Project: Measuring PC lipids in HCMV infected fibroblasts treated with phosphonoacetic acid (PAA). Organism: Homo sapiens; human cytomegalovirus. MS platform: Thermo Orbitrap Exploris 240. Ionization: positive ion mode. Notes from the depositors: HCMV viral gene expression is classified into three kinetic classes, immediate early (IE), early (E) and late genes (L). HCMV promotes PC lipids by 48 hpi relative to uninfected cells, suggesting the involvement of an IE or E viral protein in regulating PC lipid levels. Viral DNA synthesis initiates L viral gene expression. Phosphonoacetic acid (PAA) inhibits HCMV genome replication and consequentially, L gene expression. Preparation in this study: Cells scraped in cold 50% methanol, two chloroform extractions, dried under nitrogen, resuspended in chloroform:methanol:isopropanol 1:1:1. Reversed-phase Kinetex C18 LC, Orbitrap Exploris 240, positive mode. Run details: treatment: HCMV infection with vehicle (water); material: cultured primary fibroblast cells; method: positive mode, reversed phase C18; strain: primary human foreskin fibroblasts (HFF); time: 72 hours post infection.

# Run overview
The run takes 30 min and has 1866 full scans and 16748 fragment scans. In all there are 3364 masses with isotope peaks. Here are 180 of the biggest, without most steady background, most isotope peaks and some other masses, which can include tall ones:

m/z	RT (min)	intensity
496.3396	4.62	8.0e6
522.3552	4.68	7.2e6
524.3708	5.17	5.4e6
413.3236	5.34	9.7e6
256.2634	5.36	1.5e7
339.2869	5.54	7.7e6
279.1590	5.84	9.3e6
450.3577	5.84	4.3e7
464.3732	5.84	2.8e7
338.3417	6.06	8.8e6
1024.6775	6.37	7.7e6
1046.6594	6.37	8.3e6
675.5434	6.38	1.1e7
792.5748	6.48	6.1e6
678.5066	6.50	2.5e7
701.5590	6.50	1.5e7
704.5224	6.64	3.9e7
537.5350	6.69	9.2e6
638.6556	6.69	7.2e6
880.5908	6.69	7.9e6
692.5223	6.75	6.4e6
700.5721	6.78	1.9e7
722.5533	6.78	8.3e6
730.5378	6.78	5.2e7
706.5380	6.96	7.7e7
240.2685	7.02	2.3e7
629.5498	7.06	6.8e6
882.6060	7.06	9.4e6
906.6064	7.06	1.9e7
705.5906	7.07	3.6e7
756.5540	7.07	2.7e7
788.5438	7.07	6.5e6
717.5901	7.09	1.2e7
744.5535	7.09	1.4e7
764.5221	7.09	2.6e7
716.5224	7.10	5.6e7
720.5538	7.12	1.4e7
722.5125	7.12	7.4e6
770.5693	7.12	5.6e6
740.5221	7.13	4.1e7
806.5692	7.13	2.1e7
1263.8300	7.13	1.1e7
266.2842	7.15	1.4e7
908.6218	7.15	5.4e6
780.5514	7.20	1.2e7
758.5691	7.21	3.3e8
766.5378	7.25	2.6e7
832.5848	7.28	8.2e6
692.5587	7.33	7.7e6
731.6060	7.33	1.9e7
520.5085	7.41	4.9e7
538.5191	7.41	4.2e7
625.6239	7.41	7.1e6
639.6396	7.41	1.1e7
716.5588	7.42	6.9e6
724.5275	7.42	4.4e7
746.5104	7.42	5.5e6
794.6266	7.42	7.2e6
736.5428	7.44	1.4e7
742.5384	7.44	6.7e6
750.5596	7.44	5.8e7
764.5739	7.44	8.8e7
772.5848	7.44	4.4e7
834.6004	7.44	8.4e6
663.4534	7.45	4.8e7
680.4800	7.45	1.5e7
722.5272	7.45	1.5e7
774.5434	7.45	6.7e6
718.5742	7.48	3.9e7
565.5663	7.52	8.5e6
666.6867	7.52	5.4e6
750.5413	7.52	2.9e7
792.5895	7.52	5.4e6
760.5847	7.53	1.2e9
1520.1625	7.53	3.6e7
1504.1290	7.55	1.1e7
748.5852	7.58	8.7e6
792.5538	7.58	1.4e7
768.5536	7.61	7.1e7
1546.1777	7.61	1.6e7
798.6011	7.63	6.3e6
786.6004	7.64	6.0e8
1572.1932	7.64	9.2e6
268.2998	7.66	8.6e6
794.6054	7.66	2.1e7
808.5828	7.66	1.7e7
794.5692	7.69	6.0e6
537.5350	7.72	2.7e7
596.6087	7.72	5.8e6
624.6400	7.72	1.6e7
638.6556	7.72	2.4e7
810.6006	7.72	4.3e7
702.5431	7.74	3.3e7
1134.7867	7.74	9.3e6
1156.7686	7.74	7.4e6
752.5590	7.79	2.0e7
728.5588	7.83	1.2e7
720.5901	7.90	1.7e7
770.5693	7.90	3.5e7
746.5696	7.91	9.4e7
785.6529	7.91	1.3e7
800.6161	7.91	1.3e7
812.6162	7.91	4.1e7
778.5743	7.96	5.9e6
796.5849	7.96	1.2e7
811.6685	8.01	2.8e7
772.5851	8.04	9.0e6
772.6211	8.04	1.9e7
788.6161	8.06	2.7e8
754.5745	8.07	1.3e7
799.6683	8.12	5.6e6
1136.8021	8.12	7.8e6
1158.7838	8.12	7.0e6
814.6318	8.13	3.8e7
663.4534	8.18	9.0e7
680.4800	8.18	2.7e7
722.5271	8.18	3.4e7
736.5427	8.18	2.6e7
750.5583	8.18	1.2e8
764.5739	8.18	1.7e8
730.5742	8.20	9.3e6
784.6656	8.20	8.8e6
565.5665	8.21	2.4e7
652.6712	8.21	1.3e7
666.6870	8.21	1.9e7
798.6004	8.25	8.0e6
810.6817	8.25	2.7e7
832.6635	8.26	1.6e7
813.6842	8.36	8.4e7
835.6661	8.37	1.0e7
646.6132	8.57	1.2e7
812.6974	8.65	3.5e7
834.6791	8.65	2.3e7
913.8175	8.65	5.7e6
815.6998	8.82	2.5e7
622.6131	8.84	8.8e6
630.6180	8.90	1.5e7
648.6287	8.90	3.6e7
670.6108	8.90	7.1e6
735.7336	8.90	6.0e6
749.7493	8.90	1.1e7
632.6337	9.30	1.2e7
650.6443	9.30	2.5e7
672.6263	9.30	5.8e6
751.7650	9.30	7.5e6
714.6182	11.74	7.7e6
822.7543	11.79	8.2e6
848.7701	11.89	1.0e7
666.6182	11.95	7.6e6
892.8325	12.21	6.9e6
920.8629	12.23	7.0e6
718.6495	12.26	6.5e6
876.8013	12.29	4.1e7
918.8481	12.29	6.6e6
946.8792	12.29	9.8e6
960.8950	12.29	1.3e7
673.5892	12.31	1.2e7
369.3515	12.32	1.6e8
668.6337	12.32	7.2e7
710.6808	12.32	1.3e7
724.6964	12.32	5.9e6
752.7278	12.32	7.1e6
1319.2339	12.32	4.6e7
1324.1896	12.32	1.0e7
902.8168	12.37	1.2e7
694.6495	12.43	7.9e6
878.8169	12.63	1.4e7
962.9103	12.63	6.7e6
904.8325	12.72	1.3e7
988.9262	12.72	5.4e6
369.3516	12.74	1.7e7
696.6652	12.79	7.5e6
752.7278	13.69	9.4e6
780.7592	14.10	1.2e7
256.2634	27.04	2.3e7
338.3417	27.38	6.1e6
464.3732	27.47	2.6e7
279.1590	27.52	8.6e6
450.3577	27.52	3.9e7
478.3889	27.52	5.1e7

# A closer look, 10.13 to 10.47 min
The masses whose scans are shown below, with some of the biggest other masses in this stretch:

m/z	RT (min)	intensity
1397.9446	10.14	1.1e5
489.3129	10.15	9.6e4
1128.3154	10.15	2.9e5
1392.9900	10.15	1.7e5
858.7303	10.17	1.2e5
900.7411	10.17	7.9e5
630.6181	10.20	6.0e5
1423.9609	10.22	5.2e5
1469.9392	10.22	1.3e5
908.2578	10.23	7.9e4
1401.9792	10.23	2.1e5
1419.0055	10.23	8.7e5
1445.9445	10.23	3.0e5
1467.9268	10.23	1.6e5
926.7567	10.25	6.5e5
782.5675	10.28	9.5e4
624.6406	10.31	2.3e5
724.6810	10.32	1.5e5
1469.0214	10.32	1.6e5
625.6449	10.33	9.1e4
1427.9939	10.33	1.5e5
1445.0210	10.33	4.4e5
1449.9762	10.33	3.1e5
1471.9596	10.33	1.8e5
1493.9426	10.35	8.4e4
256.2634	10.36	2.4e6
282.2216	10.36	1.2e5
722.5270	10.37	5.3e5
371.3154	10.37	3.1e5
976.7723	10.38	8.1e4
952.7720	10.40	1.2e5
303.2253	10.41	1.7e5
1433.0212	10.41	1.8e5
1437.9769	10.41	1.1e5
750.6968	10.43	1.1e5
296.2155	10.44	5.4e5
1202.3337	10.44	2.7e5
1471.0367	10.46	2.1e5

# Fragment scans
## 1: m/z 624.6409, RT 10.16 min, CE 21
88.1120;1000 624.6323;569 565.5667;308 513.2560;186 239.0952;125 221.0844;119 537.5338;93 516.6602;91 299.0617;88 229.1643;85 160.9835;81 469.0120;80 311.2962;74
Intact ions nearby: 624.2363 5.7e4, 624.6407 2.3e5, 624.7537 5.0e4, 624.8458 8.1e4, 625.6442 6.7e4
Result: Mass differences fit C3H9N to 565.5667. Ranked ion formulas (unconfirmed): C39H82N3O2+ 0.08.

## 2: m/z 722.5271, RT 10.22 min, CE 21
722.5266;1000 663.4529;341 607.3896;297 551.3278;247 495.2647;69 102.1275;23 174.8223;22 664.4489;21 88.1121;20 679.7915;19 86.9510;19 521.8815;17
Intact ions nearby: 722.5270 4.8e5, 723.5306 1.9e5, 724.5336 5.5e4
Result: Mass differences fit C3H9N to 663.4529. Ranked ion formulas (unconfirmed): C45H73NO4P+ 0.46.

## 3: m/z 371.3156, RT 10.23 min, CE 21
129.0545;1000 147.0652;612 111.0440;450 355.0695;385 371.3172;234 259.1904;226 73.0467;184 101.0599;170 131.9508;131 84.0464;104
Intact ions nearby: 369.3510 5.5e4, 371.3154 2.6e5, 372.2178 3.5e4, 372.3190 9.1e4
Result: Likely Di(2-ethylhexyl) adipate, CCCCC(CC)COC(=O)CCCCC(=O)OCC(CC)CCCC (C22H42O4, [M+H]+). Confidence 0.89. Likely class: Fatty Acyls.
Chance of each structure for C22H42O4 [M+H]+: Di(2-ethylhexyl) adipate, CCCCC(CC)COC(=O)CCCCC(=O)OCC(CC)CCCC: 0.89; Dioctyl adipate, CCCCCCCCOC(=O)CCCCC(=O)OCCCCCCCC: 0.03; none of these: 0.08
Annotated peaks: 101.0599 C5H9O2+; 111.0440 C6H7O2+; 129.0545 C6H9O3+; 147.0652 C6H11O4+; 259.1904 C14H27O4+ (piece *OC(=O)CCCCC(=O)OCC(CC)CCCC); 371.3172 C22H43O4+ (precursor)

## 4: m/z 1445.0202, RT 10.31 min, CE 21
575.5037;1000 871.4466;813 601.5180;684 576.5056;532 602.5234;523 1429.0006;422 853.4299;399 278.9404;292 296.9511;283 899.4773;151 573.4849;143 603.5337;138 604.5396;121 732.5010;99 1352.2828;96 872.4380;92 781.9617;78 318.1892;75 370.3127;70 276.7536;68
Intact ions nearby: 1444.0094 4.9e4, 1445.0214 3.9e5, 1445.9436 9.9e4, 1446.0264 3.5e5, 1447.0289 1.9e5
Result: The ion is C79H148NO17P2+. A better scan would help confirm this. Some main peaks are unassigned, so the spectrum may be mixed.

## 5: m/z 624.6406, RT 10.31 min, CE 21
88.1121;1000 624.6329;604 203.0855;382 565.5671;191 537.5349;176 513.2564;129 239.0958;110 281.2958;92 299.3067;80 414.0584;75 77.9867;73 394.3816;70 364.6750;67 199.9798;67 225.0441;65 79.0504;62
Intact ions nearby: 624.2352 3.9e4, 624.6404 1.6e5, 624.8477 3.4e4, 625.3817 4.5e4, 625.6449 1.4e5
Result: Mass differences fit C3H9N to 565.5671. Ranked ion formulas (unconfirmed): C39H82N3O2+ 0.36.

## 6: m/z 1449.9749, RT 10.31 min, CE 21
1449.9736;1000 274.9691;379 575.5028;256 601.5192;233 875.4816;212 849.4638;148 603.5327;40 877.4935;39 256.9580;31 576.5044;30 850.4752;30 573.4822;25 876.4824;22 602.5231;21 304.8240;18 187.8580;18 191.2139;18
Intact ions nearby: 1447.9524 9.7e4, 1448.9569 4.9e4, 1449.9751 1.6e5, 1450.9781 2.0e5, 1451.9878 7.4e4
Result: Elutes with scan 4, and the two masses fit one molecule, C79H144O17P2, as [M+NH4]+ there and [M+Na]+ here. A weak lead: CL 70:5, C79H144O17P2, [M+Na]+.

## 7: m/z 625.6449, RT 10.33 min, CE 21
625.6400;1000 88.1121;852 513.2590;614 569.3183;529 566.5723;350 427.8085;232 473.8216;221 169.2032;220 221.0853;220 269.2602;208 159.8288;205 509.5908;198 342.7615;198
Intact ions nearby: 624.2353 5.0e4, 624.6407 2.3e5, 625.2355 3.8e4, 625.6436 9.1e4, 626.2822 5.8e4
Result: Mass differences fit C3H9N to 566.5723. The spectrum may be mixed.

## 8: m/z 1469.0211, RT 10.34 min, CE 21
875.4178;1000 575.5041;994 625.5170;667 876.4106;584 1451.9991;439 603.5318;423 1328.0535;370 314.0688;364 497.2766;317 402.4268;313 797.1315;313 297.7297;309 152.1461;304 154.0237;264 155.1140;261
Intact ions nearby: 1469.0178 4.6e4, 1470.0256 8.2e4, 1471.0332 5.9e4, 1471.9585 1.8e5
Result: Tentative composition C81H148NO17P2+. Another ion of the same compound would help confirm this.

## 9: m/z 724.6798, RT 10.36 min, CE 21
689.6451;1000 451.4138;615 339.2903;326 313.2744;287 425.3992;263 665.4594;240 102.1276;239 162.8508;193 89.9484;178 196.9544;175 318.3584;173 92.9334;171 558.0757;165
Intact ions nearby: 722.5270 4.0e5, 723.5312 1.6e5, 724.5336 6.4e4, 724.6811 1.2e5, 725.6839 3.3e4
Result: Tentative composition C45H90NO5+. Confidence 0.77.
Annotated peaks: 313.2744 C19H37O3+; 425.3992 C27H53O3+; 451.4138 C29H55O3+; 689.6451 C45H85O4+ (loss of H2O + NH3)

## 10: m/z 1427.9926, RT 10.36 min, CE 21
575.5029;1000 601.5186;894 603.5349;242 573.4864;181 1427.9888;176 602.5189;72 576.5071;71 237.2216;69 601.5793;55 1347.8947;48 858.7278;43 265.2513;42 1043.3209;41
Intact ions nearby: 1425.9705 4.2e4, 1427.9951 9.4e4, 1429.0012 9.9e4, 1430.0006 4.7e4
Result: Elutes with scan 6, and the two masses fit one molecule, C79H144O17P2, as [M+Na]+ there and [M+H]+ here. The ion is then C79H145O17P2+.

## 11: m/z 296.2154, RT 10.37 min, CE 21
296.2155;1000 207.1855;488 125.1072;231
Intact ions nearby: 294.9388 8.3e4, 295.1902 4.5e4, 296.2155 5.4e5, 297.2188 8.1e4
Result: Tentative composition C16H30N3S+. Confidence 0.52.
Annotated peaks: 125.1072 C7H13N2+ (loss of C9H17NS); 207.1855 C13H23N2+ (loss of C3H7NS); 296.2155 C16H30N3S+ (precursor)

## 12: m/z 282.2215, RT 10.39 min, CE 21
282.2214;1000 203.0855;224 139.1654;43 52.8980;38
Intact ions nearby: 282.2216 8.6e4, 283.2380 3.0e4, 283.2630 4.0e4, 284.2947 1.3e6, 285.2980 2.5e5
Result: Tentative composition C20H28N+.

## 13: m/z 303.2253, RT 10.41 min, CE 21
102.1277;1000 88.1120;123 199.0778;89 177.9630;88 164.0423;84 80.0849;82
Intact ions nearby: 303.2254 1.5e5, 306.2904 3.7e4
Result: No annotation.

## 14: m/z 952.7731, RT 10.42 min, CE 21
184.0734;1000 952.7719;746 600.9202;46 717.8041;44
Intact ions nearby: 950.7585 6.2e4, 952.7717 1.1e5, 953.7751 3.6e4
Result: Likely the lipid PC 48:3 (C56H106NO8P, [M+H]+). Confidence 0.74.
Annotated peaks: 184.0734 C5H15NO4P+; 952.7719 C56H107NO8P+ (precursor)

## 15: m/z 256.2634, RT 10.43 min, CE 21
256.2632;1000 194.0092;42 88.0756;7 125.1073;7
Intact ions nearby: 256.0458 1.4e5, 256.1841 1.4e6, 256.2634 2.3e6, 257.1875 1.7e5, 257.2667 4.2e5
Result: The ion is C16H34NO+. May be an in-source fragment.

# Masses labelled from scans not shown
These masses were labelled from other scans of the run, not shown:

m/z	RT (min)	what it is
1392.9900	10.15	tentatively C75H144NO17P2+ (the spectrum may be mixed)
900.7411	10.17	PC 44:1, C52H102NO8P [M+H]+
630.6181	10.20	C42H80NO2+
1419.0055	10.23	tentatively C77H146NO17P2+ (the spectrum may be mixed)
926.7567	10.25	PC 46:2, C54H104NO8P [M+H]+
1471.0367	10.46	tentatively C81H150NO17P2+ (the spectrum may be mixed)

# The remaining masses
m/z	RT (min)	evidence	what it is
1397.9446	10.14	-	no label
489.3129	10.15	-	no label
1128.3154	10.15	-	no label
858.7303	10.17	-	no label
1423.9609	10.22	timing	probably [M+Na]+ of the molecule that gives 1419.0055 (tentatively C77H142O17P2)
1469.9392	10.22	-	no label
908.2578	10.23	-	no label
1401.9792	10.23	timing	probably [M+H]+ of the molecule that gives 1419.0055 (tentatively C77H142O17P2)
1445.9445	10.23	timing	probably [M+2Na-H]+ of the molecule that gives 1419.0055 (tentatively C77H142O17P2)
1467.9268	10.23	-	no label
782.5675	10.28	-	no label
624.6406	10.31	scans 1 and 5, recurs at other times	no label (perhaps background, or a peak's tail)
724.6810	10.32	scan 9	tentatively C45H90NO5+
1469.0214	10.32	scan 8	tentatively C81H148NO17P2+
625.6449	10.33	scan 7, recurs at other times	no label (perhaps background, or a peak's tail)
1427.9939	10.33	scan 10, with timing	probably [M+H]+ of the molecule that gives 1449.9762 (tentatively CL 70:5)
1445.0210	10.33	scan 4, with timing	probably [M+NH4]+ of the molecule that gives 1449.9762 (tentatively CL 70:5)
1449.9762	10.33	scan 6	tentatively CL 70:5, C79H144O17P2 [M+Na]+
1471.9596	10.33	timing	probably [M+2Na-H]+ of the molecule that gives 1449.9762 (tentatively CL 70:5)
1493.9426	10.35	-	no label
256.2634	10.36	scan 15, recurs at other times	probably C16H34NO+ (perhaps background, or a peak's tail)
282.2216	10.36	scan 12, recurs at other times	tentatively C20H28N+ (perhaps background, or a peak's tail)
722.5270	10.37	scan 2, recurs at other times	no label (perhaps background, or a peak's tail)
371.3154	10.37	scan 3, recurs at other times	likely Di(2-ethylhexyl) adipate, C22H42O4 [M+H]+, usually a lab contaminant (perhaps background, or a peak's tail)
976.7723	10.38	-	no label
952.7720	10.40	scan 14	likely PC 48:3, C56H106NO8P [M+H]+
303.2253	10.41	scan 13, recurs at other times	no label (perhaps background, or a peak's tail)
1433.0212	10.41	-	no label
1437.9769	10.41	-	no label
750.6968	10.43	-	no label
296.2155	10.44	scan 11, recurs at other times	tentatively C16H30N3S+ (perhaps background, or a peak's tail)
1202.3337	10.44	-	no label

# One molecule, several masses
- At 10.23 min, 4 masses probably come from one molecule, C77H142O17P2: 1419.0055 [M+NH4]+, 1401.9792 [M+H]+, 1423.9609 [M+Na]+ and 1445.9445 [M+2Na-H]+.
- At 10.33 min, 4 masses probably come from one molecule, tentatively CL 70:5 (C79H144O17P2): 1449.9762 [M+Na]+, 1427.9939 [M+H]+, 1445.0210 [M+NH4]+ and 1471.9596 [M+2Na-H]+.